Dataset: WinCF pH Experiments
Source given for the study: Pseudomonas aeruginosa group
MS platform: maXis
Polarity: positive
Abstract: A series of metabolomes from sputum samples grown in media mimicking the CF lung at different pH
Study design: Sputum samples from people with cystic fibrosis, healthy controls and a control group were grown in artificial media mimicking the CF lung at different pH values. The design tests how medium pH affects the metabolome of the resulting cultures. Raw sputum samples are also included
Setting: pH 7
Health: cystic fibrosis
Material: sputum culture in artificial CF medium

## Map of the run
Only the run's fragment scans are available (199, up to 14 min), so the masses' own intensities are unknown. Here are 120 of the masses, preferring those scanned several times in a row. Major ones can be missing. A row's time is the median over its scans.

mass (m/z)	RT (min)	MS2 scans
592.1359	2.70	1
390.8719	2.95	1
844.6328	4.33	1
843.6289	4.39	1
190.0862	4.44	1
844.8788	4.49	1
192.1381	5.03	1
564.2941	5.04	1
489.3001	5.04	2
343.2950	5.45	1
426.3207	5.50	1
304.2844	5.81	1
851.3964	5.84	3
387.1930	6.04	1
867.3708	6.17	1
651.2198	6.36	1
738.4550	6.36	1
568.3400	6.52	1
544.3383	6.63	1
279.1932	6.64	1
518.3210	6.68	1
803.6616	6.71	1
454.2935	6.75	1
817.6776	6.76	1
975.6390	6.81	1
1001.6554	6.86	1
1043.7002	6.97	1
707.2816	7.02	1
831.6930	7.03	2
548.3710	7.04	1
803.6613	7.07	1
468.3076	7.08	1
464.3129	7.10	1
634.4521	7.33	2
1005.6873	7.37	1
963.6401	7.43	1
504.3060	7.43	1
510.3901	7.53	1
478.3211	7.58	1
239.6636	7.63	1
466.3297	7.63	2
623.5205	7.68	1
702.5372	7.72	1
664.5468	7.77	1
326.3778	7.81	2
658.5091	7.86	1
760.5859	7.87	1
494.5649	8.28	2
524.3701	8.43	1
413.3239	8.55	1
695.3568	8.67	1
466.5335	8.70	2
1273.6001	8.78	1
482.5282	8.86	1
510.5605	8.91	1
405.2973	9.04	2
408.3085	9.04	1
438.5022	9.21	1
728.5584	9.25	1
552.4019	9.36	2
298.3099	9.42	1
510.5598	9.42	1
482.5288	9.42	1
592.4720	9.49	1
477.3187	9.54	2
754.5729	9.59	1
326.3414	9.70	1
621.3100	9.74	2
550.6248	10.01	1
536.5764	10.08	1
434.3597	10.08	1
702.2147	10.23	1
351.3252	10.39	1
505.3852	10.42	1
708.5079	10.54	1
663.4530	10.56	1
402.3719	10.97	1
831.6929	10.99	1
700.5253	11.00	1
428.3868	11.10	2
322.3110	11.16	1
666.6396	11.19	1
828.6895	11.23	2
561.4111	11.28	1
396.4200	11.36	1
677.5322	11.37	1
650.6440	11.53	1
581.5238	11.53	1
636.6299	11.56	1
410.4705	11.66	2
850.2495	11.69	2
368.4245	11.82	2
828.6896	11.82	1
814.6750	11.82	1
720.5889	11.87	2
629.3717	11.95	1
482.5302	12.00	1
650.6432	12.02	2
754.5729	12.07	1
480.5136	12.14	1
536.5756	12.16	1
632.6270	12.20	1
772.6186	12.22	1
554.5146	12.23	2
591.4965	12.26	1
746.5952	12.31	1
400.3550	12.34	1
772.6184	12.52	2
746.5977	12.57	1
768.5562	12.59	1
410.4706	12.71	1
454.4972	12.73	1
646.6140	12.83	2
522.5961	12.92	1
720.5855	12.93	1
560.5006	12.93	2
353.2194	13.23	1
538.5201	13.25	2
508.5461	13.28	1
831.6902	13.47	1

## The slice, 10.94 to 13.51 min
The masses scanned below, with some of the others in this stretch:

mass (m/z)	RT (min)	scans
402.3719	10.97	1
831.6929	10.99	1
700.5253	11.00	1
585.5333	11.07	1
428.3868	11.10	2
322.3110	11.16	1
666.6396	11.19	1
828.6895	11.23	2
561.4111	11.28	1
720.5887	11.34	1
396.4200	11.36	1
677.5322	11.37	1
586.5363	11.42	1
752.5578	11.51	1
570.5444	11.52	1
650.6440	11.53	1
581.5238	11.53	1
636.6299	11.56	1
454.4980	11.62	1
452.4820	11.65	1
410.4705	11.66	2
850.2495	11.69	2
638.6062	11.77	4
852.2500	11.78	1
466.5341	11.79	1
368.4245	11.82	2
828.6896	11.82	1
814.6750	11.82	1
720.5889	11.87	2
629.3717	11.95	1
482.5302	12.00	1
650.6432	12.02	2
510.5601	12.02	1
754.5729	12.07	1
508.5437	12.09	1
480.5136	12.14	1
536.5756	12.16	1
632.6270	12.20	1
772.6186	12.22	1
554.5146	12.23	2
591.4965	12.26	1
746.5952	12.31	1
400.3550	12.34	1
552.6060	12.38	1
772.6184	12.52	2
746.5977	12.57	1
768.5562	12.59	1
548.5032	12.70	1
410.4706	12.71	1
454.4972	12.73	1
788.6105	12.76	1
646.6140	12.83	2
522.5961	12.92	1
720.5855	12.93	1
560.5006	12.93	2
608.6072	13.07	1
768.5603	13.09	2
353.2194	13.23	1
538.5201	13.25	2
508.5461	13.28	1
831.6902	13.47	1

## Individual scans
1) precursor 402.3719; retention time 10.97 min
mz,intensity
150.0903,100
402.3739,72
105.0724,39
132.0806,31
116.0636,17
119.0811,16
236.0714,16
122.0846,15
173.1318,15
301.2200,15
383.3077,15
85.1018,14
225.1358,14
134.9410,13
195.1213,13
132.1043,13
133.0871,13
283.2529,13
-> Tentative composition C27H48NO+. A better scan would help confirm this. Some main peaks are unassigned, so the spectrum may be mixed.

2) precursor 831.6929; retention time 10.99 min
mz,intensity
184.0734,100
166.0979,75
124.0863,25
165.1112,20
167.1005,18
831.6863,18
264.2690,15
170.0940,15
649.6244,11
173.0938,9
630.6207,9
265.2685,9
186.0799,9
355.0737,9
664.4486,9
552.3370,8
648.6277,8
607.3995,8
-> Tentatively the lipid SM 42:1;O3 (C47H95N2O7P, [M+H]+). (p = 0.51).
Peak assignments:
- m/z 165.1112 C7H17O4+
- m/z 170.0940 C5H17NO3P+
- m/z 264.2690 C18H34N+
- m/z 630.6207 C42H80NO2+
- m/z 648.6277 C42H82NO3+ (C5H14NO4P lost)
- m/z 831.6863 precursor

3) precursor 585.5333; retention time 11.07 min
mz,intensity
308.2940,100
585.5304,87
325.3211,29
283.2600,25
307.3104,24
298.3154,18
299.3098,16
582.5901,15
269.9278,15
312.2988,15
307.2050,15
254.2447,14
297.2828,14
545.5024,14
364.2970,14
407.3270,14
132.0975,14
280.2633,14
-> Tentative composition C36H70N2NaO2+. Another ion of the same compound would help confirm this.

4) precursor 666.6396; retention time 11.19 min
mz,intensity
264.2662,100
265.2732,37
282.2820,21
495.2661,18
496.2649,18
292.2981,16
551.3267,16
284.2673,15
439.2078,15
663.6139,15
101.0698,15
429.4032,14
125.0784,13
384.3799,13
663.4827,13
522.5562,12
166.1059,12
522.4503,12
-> The ion is C42H84NO4+. A better scan would help confirm this. Some main peaks are unassigned, so the spectrum may be mixed.

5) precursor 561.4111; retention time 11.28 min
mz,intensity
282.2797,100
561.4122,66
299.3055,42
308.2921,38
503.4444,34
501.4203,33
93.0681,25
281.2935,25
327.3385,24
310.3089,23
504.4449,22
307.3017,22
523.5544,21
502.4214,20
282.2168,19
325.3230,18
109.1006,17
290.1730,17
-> Small ions: 109.1006 C8H13+. No confident formula. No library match.

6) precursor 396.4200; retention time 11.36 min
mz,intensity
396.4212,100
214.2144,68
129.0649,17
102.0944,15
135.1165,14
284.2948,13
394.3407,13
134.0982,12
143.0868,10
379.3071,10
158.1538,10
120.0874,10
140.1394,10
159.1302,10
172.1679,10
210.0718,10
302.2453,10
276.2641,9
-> Tentative composition C26H54NO+.

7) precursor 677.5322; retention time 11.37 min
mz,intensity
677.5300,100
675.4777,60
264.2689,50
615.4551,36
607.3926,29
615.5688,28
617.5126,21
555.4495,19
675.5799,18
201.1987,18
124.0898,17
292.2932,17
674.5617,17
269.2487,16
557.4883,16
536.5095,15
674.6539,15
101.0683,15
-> Precursor loses C2H4O2 to 617.5126, C2H8NO4P to 536.5095. No confident formula. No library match.

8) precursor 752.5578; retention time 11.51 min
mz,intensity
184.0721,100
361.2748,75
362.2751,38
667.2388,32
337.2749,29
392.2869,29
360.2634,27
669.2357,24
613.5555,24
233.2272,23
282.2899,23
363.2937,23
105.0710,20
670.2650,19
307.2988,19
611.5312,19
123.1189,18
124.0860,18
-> Tentative composition C43H79NO7P+. (p = 0.84).
Peak assignments:
- m/z 233.2272 C17H29+
- m/z 307.2988 C21H39O+
- m/z 337.2749 C21H37O3+
- m/z 360.2634 C19H39NO3P+
- m/z 361.2748 C23H37O3+
- m/z 363.2937 C26H37N+•
- m/z 613.5555 C41H73O3+ (C2H6NO4P lost)

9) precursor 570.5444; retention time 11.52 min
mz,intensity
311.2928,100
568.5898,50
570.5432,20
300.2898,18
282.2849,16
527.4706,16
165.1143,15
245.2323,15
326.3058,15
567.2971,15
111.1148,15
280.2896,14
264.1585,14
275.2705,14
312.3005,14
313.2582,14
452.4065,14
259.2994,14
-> Tentative composition C35H72NO4+. A better scan would help confirm this.

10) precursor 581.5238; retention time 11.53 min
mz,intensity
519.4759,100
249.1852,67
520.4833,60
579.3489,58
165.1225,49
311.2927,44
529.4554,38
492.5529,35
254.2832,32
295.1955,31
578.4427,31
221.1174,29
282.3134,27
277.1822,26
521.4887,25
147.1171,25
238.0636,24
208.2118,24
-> Small ions: 165.1225 C6H17N2O3+, 147.1171 C11H15+. Formula candidates: C35H69N2O4+ 0.32. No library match.

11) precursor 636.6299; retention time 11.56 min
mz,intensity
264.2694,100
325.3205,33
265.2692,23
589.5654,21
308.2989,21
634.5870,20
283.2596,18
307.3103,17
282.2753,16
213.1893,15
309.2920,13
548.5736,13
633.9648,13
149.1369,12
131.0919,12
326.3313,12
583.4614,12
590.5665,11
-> Tentatively the lipid Cer 41:1;O2 (C41H81NO3, [M+H]+). Some main peaks are unassigned, so the spectrum may be mixed.

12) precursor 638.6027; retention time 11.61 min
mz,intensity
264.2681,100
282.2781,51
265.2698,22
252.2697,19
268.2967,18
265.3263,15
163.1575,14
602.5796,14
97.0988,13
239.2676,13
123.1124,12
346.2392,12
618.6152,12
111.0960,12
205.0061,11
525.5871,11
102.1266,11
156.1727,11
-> Precursor loses 2 H2O to 602.5796. Small ions: 102.1266 C6H16N+. No confident formula. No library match.

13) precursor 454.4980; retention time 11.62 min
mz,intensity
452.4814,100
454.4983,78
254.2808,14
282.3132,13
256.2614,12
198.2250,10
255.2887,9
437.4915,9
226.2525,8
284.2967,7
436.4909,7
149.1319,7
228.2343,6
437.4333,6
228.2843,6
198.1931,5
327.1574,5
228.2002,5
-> The ion is C30H64NO+. A better scan would help confirm this.

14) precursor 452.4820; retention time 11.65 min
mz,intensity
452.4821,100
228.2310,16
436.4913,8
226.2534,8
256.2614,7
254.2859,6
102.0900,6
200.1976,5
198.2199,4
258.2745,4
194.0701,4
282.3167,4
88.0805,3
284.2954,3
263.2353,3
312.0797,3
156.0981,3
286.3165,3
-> Tentative composition C30H62NO+. A better scan would help confirm this.

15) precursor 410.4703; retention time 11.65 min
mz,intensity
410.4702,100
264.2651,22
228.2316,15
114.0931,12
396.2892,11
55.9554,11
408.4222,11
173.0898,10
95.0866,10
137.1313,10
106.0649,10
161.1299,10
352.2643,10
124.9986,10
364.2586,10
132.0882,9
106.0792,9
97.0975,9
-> Tentative composition C28H60N+. A better scan would help confirm this.

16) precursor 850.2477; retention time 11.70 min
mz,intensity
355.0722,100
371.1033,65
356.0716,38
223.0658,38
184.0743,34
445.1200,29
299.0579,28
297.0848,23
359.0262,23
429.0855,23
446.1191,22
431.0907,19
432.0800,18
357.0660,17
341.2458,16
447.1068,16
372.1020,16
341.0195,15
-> Reads as siloxane background ion. A better scan would help confirm this. (p = 0.93)

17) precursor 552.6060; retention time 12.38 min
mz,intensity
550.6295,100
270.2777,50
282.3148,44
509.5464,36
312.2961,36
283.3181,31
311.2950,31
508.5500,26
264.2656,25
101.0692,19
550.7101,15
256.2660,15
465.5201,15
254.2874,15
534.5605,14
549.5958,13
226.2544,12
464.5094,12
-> Tentative composition C37H78NO+. A better scan would help confirm this. Some main peaks are unassigned, so the spectrum may be mixed.

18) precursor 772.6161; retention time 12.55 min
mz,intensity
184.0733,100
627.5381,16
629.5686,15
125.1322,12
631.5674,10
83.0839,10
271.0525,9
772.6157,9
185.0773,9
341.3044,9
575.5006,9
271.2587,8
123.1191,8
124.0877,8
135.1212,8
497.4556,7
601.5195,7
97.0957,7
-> Tentatively the lipid PC O-36:2 (C44H86NO7P, [M+H]+). A better scan would help confirm this. (p = 0.62).
Peak assignments:
- m/z 125.1322 C9H17+
- m/z 341.3044 C21H41O3+
- m/z 497.4556 C31H61O4+
- m/z 575.5006 C37H67O4+
- m/z 627.5381 C41H71O4+
- m/z 631.5674 C41H75O4+
- m/z 772.6157 precursor

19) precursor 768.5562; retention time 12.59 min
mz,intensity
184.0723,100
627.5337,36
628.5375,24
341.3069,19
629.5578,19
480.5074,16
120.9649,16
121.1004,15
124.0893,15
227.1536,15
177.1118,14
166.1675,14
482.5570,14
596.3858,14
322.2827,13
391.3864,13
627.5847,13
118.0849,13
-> Tentative composition C43H79NO8P+. (p = 0.75).
Peak assignments:
- m/z 121.1004 C9H13+
- m/z 341.3069 C24H39N+•
- m/z 596.3858 C33H57O7P+•
- m/z 627.5337 C41H71O4+ (C2H8NO4P lost)

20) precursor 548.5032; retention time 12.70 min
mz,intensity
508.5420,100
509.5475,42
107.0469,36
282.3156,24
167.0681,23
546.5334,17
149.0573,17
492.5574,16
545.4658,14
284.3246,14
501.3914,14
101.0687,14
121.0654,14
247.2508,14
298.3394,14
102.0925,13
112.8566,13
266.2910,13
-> Small ions: 121.0654 C8H9O+. No confident formula. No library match.

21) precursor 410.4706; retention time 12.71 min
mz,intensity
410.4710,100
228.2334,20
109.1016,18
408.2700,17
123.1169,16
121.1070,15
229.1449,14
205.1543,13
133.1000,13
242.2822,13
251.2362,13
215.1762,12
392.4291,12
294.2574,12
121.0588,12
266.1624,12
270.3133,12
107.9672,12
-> Tentative composition C28H60N+. A better scan would help confirm this.

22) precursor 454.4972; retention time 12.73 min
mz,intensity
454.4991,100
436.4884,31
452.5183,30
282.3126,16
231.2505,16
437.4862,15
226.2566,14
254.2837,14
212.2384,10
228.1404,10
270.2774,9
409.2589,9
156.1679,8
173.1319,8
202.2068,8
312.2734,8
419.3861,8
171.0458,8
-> Tentative composition C30H64NO+.

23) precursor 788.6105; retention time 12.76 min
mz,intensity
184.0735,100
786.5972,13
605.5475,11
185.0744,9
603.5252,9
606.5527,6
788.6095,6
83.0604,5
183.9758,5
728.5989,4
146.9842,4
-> C44H87NO8P+; most likely C44H86NO8P as [M+H]+. No structure assigned. A better scan would help confirm this. (p = 0.73).
Peak assignments:
- m/z 146.9842 C4H4O4P+
- m/z 605.5475 C39H73O4+ (C5H14NO4P lost)
- m/z 788.6095 precursor

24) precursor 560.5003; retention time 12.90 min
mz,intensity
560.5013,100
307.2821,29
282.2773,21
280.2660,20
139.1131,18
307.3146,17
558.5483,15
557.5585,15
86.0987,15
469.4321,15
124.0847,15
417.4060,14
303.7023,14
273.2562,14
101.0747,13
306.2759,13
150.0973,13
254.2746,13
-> The ion is C34H67NNaO3+. Another ion of the same compound would help confirm this.

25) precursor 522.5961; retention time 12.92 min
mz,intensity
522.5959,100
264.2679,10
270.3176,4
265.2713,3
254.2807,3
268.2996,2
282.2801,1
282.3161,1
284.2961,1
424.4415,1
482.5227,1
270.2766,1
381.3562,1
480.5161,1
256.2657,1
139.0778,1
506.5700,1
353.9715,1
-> Tentative composition C36H76N+.

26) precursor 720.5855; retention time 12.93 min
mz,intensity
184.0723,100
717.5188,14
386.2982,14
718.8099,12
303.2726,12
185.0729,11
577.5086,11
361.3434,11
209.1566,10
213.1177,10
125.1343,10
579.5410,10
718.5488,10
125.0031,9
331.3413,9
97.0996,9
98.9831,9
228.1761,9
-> C40H83NO7P+; most likely C40H82NO7P as [M+H]+. No structure assigned. (p = 0.85). Class: Glycerophospholipids. A better scan would help confirm this.
Peak assignments:
- m/z 98.9831 H4O4P+

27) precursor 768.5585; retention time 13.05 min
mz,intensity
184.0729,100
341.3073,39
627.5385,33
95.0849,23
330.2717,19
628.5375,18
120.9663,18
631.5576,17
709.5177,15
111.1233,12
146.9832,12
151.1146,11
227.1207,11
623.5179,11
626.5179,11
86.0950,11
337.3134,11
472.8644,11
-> Tentative composition C43H79NO8P+. (p = 0.60).
Peak assignments:
- m/z 95.0849 C7H11+
- m/z 146.9832 C4H4O4P+
- m/z 341.3073 C24H39N+•
- m/z 709.5177 C41H74O7P+ (C2H5NO lost)

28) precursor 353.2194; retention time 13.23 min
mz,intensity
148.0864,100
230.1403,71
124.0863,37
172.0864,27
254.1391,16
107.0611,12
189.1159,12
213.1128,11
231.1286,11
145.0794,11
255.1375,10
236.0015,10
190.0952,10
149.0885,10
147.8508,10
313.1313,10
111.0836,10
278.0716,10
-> Formula candidates: C17H29N4O4+ 0.58. The first would be C17H28N4O4 as [M+H]+. If C17H29N4O4+: assigned ions: 254.1391 C13H20NO4+, 213.1128 C11H17O4+, 172.0864 C10H10N3+, 148.0864 C8H10N3+, 124.0863 C6H10N3+, 107.0611 C6H7N2+. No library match.

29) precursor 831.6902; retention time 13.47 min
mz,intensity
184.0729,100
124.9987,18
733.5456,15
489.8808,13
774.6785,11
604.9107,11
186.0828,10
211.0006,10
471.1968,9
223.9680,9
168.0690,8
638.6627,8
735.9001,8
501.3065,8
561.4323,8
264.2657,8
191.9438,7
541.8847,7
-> Tentative composition C47H96N2O7P+. A better scan would help confirm this. (p = 0.72).
Peak assignments:
- m/z 211.0006 C5H8O7P+
- m/z 638.6627 C45H84N+

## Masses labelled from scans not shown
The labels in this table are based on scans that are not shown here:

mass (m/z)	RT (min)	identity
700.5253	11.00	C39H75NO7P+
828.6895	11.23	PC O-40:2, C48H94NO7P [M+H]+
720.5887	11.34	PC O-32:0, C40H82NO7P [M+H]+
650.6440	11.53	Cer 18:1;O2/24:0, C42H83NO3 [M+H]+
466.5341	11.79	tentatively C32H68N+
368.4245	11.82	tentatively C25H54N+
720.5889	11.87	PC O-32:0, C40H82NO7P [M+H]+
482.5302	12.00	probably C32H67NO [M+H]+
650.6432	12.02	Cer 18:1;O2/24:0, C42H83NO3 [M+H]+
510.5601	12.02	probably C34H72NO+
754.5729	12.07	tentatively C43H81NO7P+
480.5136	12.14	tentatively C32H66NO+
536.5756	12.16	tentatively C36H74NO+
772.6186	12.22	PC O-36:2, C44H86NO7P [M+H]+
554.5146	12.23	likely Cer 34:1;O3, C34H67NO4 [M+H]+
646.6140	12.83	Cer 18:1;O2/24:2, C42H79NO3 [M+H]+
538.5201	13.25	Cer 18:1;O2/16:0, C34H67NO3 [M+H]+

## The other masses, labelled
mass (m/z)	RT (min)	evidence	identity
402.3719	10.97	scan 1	tentatively C27H48NO+ (the spectrum may be mixed)
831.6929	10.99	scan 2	tentatively SM 42:1;O3, C47H95N2O7P [M+H]+
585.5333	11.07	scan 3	tentatively C36H70N2NaO2+
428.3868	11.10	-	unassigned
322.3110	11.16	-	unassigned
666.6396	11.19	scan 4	probably C42H84NO4+ (the spectrum may be mixed)
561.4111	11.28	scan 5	unassigned
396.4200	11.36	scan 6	tentatively C26H54NO+
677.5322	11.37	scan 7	unassigned
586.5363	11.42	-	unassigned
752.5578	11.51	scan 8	tentatively C43H79NO7P+
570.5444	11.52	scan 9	tentatively C35H72NO4+
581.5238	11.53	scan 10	unassigned
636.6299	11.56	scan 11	tentatively Cer 41:1;O2, C41H81NO3 [M+H]+ (the spectrum may be mixed)
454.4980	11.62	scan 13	probably C30H64NO+
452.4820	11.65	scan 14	tentatively C30H62NO+
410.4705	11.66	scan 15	tentatively C28H60N+
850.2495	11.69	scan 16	probably a siloxane background ion
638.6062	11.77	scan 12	unassigned
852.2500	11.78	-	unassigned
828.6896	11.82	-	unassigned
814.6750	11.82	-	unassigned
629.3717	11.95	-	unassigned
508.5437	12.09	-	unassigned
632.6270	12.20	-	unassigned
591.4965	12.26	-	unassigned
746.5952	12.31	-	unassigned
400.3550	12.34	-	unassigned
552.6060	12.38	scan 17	tentatively C37H78NO+ (the spectrum may be mixed)
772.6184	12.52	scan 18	tentatively PC O-36:2, C44H86NO7P [M+H]+
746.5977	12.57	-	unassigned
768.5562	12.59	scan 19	tentatively C43H79NO8P+
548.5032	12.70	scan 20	unassigned
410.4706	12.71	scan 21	tentatively C28H60N+
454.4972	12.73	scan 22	tentatively C30H64NO+
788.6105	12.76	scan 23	probably C44H86NO8P [M+H]+
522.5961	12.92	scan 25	tentatively C36H76N+
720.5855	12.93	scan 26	probably C40H82NO7P [M+H]+
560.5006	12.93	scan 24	probably C34H67NNaO3+
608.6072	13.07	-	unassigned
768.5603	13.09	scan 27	tentatively C43H79NO8P+
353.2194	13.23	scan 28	unassigned
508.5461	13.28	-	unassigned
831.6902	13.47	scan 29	tentatively C47H96N2O7P+